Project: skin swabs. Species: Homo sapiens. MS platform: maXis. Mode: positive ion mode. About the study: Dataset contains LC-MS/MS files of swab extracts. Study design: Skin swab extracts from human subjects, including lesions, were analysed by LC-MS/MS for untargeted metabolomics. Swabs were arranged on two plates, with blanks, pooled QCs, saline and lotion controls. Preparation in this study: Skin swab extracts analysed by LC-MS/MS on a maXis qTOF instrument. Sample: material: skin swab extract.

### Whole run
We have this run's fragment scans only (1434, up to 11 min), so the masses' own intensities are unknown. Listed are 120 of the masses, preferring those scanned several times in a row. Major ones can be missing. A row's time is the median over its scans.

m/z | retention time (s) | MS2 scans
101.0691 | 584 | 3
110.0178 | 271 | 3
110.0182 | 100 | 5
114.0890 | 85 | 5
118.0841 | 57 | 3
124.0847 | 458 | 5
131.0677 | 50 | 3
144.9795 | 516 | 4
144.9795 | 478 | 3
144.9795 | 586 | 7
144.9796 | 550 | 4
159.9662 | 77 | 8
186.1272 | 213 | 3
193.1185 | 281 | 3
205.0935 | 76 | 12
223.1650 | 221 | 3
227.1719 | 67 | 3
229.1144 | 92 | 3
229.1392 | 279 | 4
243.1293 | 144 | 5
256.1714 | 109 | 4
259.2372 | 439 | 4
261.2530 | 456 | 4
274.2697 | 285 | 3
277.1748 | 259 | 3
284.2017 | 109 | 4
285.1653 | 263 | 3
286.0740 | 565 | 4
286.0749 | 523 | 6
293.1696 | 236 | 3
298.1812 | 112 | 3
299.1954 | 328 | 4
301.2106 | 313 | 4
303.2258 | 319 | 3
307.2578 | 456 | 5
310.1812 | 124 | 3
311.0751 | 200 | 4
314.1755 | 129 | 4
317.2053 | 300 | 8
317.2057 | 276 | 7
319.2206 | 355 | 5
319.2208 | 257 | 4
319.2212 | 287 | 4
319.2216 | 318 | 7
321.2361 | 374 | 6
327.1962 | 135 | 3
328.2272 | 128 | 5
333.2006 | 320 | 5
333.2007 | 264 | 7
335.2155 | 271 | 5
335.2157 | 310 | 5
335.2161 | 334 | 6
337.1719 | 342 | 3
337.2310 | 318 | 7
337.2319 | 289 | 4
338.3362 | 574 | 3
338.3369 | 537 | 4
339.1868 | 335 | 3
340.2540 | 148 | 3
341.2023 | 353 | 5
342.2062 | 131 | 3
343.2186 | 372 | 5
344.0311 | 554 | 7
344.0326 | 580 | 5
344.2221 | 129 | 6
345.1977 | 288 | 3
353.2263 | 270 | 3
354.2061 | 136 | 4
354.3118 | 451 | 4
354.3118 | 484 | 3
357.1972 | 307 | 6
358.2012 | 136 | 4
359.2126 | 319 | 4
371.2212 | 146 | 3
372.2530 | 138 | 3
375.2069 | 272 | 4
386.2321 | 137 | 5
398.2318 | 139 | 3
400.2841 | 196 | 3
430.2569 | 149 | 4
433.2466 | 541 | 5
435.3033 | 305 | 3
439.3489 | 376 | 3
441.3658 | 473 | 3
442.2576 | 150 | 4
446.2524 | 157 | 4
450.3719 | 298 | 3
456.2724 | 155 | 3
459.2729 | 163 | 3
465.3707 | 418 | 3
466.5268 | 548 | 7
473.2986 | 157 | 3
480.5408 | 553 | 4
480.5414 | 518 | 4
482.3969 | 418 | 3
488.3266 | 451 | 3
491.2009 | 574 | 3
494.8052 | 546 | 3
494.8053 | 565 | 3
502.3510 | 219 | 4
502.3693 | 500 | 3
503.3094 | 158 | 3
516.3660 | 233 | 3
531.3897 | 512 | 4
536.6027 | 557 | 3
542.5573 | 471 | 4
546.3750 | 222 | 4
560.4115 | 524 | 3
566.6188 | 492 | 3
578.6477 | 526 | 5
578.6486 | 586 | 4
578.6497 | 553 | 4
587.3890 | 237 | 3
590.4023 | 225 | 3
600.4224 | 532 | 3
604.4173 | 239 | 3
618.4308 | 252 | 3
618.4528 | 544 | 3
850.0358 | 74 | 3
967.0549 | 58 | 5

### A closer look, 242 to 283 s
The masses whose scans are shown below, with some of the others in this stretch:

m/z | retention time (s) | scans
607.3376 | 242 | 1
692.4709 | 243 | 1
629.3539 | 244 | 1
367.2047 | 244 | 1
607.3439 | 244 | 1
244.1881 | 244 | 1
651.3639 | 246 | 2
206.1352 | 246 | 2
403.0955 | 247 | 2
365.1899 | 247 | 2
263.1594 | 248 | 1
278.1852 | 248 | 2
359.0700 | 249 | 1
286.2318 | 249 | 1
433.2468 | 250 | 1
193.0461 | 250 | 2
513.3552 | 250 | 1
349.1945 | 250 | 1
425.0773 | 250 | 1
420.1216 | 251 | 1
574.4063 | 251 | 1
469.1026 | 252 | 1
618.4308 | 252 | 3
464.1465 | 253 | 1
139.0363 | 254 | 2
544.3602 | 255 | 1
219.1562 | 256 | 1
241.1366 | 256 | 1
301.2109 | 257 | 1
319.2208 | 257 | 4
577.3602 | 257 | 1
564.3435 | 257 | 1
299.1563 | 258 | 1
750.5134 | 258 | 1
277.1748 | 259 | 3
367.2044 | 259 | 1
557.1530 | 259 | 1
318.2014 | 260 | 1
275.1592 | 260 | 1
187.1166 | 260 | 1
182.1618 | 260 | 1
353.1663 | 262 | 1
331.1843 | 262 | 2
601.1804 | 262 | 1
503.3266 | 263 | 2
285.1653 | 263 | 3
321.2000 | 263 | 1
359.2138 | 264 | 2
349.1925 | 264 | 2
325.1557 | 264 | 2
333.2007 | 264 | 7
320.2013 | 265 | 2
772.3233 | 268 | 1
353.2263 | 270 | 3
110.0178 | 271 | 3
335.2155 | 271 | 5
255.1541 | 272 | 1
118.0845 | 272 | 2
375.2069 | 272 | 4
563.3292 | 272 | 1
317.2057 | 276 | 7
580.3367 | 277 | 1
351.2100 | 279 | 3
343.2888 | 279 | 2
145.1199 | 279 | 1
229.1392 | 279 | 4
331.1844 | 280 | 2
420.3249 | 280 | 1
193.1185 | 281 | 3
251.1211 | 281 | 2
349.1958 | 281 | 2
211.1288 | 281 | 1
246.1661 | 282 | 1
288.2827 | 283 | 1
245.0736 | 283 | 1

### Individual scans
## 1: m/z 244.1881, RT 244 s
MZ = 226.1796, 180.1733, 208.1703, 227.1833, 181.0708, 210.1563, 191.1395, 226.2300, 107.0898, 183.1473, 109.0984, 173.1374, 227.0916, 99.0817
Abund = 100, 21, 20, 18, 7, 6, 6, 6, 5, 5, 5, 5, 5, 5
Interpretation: C13H26NO3+; most likely C13H25NO3 as [M+H]+. No structure assigned. This scan alone may not settle the call. Confidence 0.91.
Peak formulas, by exact mass: 226.1796: C13H24NO2+; 208.1703: C13H22NO+; 180.1733: C12H22N+; 99.0817: C6H11O+

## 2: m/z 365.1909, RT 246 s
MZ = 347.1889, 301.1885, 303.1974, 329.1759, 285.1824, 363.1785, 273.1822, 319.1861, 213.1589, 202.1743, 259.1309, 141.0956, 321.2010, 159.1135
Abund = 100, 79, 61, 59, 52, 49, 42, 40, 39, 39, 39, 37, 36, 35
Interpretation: Ion formula probably C20H29O6+. This scan alone may not settle the call.

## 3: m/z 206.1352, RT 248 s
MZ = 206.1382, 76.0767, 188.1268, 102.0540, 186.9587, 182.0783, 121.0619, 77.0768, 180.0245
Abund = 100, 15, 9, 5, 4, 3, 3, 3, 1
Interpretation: Small ions: 76.0767 C3H10NO+.

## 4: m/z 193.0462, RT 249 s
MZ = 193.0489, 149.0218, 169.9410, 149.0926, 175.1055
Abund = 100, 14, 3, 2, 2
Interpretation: Ion formula probably C8H10NaO4+. This scan alone may not settle the call. Confidence 0.82.

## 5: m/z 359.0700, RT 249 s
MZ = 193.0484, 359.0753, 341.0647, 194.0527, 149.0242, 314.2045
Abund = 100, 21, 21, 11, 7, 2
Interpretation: Ranked ion formulas (unconfirmed): C13H15N2O10+ 0.53. If right, neutral C13H14N2O10, [M+H]+. Assuming C13H15N2O10+: fragment formulas: 341.0647 C13H13N2O9+, 193.0484 C10H9O4+, 149.0242 C8H5O3+.

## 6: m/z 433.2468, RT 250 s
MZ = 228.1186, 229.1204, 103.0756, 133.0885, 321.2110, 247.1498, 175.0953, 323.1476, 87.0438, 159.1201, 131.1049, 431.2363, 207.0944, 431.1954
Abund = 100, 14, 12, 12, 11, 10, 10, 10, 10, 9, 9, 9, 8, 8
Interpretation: Ion formula probably C21H37O9+. This scan alone may not settle the call. Some main peaks are unassigned, so the spectrum may be mixed.

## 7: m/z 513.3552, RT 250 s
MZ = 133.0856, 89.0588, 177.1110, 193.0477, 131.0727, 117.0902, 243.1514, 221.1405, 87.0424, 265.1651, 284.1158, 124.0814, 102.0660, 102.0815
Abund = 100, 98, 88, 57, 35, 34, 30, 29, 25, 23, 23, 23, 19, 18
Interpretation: Small ions: 89.0588 C4H9O2+, 87.0424 C4H7O2+. Commonly read as 89.0588 (polyethylene glycol unit), though other structures fit.

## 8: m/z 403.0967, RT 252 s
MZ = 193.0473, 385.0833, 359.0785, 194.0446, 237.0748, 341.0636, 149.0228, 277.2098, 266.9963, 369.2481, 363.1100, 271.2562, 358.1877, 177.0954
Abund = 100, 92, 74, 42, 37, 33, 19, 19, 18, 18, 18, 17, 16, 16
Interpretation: Precursor loses H2O to 385.0833. Ranked ion formulas (unconfirmed): C12H21N4NaO8P+ 0.12; C19H19N2O6S+ 0.12.

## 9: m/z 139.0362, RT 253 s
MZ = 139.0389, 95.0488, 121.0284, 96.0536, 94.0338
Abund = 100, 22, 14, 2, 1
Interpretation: Ion formula probably C7H7O3+. Confidence 0.85.
Peak formulas, by exact mass: 139.0389: C7H7O3+ precursor; 121.0284: C7H5O2+; 95.0488: C6H7O+
Ranked candidates for C7H6O3 [M+H]+: 4-Hydroxybenzoic acid, O=C(O)c1ccc(O)cc1, p=0.08; Salicylic acid, O=C(O)c1ccccc1O, p=0.04; 3-hydroxybenzoic acid, O=C(O)c1cccc(O)c1, p=0.03; 1,3-dioxaspiro[3.5]nona-6,7-dien-2-one, O=C1OC2(CC=C=CC2)O1, p=0.03; not listed, p=0.82

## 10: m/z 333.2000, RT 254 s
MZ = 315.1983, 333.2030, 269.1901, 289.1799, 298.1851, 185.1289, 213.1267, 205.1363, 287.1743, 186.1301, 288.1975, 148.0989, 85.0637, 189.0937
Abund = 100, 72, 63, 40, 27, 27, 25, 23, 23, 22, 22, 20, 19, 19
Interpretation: Ion formula probably C20H27O4+. What was isolated is the M+2 isotope of that ion.

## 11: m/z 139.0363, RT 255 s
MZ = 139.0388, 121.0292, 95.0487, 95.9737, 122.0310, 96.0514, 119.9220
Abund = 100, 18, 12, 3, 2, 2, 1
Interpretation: Composition C7H7O3+; not identified further. Confidence 0.92.
Peak formulas, by exact mass: 139.0388: C7H7O3+ precursor; 121.0292: C7H5O2+; 95.0487: C6H7O+

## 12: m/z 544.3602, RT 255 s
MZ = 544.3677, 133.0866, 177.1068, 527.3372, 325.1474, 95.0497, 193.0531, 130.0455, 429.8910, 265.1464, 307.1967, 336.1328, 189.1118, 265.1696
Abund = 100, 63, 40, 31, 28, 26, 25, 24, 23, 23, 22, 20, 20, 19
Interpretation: Precursor loses NH3 to 527.3372.

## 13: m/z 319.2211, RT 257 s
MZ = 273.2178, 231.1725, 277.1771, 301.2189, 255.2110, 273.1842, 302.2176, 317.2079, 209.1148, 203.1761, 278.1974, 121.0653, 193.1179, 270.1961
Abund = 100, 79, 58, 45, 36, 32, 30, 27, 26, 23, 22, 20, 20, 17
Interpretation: Precursor loses CH2O2 to 273.2178. Ranked ion formulas (unconfirmed): C15H31N2O5+ 0.50.

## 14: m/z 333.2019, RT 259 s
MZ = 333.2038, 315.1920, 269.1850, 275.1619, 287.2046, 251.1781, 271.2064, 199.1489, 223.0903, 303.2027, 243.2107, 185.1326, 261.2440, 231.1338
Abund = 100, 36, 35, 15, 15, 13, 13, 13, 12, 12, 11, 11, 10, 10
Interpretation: Ion formula probably C20H29O4+. This scan alone may not settle the call.

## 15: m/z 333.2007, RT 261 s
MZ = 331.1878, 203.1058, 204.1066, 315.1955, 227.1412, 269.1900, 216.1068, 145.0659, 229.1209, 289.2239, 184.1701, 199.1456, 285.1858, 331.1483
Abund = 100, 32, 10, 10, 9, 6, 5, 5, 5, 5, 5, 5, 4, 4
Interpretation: Ion formula probably C20H27O4+. What was isolated is the M+2 isotope of that ion. Confidence 0.73.

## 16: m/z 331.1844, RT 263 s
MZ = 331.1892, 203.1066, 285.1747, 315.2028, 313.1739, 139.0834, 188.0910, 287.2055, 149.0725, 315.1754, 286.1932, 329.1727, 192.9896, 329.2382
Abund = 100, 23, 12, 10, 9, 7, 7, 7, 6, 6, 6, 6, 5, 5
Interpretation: Precursor loses H2O to 313.1739.

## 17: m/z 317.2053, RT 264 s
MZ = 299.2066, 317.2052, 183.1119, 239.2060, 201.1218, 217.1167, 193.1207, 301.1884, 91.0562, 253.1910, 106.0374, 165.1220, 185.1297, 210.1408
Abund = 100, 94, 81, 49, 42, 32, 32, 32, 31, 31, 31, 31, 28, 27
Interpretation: Precursor loses CH2O2 + H2O to 253.1910.

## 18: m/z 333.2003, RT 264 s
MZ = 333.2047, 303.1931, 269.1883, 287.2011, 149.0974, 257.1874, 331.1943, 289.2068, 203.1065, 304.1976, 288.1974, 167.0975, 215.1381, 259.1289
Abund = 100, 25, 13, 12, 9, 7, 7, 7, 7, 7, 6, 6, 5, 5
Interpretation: Ion formula probably C20H27O4+. What was isolated is the M+2 isotope of that ion.

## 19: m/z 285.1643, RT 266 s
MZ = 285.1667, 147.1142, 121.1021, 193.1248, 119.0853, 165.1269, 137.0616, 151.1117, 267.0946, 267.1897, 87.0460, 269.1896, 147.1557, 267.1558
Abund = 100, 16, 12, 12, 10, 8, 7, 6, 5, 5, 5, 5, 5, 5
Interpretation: Precursor loses H2O to 267.1558. Small ions: 121.1021 C9H13+. Ranked ion formulas (unconfirmed): C14H25N2O2S+ 0.15.

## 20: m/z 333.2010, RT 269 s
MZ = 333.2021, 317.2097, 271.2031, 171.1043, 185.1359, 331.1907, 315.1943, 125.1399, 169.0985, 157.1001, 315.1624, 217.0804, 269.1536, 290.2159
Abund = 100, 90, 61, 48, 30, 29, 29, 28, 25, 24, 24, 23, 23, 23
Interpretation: Ranked ion formulas (unconfirmed): C15H29N2O6+ 0.35.

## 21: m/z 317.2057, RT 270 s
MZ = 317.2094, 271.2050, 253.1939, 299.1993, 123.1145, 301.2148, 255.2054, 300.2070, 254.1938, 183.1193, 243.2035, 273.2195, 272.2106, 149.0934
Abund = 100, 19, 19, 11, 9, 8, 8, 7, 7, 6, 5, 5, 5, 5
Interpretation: Ion formula probably C15H29N2O5+. This spectrum alone may not be enough to confirm it.

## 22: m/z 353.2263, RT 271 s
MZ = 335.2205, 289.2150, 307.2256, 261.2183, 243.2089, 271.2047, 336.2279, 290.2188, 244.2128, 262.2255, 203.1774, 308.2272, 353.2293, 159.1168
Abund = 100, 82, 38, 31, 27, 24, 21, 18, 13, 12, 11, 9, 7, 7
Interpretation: Ion formula probably C20H31O5+. What was isolated is the M+2 isotope of that ion. Confidence 0.51.

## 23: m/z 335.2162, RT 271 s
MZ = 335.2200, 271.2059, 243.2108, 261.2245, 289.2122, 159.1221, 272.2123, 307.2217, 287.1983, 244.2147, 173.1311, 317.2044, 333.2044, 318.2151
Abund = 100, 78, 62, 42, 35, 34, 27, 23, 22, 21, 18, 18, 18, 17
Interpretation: Precursor loses H2O to 317.2044, CO to 307.2217, CH2O2 to 289.2122.

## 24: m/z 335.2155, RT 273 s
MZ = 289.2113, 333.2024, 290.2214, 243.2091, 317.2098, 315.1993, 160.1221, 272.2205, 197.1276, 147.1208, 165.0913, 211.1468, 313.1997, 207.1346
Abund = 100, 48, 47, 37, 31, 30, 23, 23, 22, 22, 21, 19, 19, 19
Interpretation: Precursor loses CH2O2 to 289.2113. Ranked ion formulas (unconfirmed): C15H31N2O6+ 0.53. If right, neutral C15H30N2O6, [M+H]+. Assuming C15H31N2O6+: assigned product ions: 317.2098 C15H29N2O5+, 289.2113 C14H29N2O4+, 243.2091 C13H27N2O2+, 207.1346 C8H19N2O4+, 165.0913 C10H13O2+.

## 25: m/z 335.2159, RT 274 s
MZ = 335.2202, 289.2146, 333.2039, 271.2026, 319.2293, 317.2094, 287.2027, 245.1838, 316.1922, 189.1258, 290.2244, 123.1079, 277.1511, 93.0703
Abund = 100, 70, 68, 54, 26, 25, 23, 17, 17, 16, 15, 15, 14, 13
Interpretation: Small ions: 93.0703 C7H9+.

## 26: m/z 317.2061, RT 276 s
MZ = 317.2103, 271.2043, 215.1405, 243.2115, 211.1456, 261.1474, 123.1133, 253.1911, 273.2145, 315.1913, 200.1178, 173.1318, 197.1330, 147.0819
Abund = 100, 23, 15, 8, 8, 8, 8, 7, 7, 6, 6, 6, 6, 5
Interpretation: Ion formula probably C20H29O3+.

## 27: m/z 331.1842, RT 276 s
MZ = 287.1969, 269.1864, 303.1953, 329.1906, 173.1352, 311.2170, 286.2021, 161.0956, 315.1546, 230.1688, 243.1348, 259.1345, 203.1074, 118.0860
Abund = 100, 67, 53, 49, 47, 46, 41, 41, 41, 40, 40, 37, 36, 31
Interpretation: Precursor loses CO2 to 287.1969. Small ions: 118.0860 C5H12NO2+.

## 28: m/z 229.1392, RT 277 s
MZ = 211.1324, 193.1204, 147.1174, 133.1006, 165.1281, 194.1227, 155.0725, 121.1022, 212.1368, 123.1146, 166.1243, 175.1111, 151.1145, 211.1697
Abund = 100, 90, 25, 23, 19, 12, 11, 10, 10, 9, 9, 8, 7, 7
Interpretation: Small ions: 166.1243 C10H16NO+, 121.1022 C9H13+.

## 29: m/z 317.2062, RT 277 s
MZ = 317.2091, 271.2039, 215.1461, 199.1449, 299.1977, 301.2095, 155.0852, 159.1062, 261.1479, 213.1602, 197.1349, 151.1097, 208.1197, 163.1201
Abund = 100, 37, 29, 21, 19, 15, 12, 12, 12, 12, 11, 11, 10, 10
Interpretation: Precursor loses H2O to 299.1977.

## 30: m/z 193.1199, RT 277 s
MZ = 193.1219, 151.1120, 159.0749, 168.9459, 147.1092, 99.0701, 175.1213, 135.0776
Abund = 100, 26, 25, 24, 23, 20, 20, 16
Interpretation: Ion formula probably C12H17O2+. Possibly formed in the source. Some main peaks are unassigned, so the spectrum may be mixed.

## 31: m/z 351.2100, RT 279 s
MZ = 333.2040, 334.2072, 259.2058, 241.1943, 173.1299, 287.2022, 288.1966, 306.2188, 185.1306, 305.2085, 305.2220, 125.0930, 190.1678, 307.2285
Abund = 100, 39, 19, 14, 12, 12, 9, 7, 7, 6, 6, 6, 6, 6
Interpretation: Ion formula probably C20H29O5+. What was isolated is the M+2 isotope of that ion.

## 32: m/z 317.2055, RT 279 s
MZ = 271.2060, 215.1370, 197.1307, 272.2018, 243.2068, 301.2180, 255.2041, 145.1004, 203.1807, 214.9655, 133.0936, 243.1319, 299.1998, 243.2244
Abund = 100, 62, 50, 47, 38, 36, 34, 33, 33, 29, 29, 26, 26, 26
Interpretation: Precursor loses C2H2O3 to 243.2068.

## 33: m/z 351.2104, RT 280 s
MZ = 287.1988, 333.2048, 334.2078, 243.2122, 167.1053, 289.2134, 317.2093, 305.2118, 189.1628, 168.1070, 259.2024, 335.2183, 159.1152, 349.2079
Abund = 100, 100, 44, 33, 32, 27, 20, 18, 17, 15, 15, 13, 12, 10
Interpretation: Ion formula probably C20H29O5+. What was isolated is the M+2 isotope of that ion. Confidence 0.63.

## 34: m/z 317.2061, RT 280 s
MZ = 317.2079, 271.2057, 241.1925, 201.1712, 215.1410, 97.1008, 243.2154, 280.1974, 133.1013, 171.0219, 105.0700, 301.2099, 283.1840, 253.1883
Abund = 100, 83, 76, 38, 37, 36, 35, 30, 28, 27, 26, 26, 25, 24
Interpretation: Ion formula probably C15H29N2O5+. This spectrum alone may not be enough to confirm it.

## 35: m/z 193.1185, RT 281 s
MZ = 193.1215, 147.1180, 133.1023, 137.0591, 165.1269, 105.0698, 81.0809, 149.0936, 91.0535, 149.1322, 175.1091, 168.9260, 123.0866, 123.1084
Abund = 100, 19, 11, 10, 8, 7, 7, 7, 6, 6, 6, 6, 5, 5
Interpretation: Precursor loses H2O to 175.1091.

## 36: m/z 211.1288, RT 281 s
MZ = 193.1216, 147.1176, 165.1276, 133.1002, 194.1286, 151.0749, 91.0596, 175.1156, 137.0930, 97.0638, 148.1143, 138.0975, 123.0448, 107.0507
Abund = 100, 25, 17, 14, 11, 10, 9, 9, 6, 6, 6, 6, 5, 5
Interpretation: Unknown.

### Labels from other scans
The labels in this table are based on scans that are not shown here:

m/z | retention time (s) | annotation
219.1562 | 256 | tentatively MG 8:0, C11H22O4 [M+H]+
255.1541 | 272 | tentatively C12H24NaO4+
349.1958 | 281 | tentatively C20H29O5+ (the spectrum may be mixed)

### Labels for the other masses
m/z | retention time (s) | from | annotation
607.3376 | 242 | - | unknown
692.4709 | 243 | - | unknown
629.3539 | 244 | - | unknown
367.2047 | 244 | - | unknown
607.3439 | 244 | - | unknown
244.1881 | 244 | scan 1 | probably C13H25NO3 [M+H]+
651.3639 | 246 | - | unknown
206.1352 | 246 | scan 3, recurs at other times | unknown (perhaps background, or a peak's tail)
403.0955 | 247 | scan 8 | unknown
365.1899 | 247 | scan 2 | tentatively C20H29O6+
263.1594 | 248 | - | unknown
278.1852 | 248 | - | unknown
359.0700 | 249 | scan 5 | unknown
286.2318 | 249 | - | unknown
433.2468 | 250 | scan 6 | tentatively C21H37O9+ (the spectrum may be mixed)
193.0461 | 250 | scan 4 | tentatively C8H10NaO4+
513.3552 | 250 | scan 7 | unknown
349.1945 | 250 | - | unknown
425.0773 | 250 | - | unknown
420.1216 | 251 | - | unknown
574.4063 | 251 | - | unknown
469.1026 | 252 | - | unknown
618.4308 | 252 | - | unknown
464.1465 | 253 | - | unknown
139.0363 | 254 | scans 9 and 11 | tentatively C7H7O3+
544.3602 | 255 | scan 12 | unknown
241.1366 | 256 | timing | probably [M+Na]+ of the molecule that gives 219.1562 (tentatively MG 8:0)
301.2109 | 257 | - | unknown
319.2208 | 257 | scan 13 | unknown
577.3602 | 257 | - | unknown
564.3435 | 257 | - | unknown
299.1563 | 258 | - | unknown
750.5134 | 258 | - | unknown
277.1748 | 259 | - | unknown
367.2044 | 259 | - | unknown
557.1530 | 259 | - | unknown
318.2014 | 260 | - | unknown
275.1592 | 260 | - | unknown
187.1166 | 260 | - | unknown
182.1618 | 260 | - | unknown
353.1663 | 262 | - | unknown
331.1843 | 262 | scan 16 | unknown
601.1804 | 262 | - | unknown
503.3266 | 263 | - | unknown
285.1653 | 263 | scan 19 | unknown
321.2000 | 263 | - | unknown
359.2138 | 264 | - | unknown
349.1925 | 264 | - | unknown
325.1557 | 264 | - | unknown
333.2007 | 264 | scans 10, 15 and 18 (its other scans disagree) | perhaps an isotope peak of C20H27O4+
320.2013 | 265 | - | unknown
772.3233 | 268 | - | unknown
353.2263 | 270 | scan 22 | perhaps an isotope peak of C20H31O5+
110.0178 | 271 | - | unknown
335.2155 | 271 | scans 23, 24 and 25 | unknown
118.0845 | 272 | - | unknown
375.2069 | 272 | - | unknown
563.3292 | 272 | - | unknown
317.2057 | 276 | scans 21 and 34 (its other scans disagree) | tentatively C15H29N2O5+
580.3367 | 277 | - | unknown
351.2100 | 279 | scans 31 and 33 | perhaps an isotope peak of C20H29O5+
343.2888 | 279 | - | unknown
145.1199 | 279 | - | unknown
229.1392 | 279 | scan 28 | unknown
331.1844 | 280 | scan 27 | unknown
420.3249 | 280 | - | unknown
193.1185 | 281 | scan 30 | tentatively C12H17O2+ (the spectrum may be mixed)
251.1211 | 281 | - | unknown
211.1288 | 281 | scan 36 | unknown
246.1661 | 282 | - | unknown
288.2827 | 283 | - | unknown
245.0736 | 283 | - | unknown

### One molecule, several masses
- At 256 s, 2 masses probably come from one molecule, tentatively MG 8:0 (C11H22O4): 219.1562 [M+H]+ and 241.1366 [M+Na]+.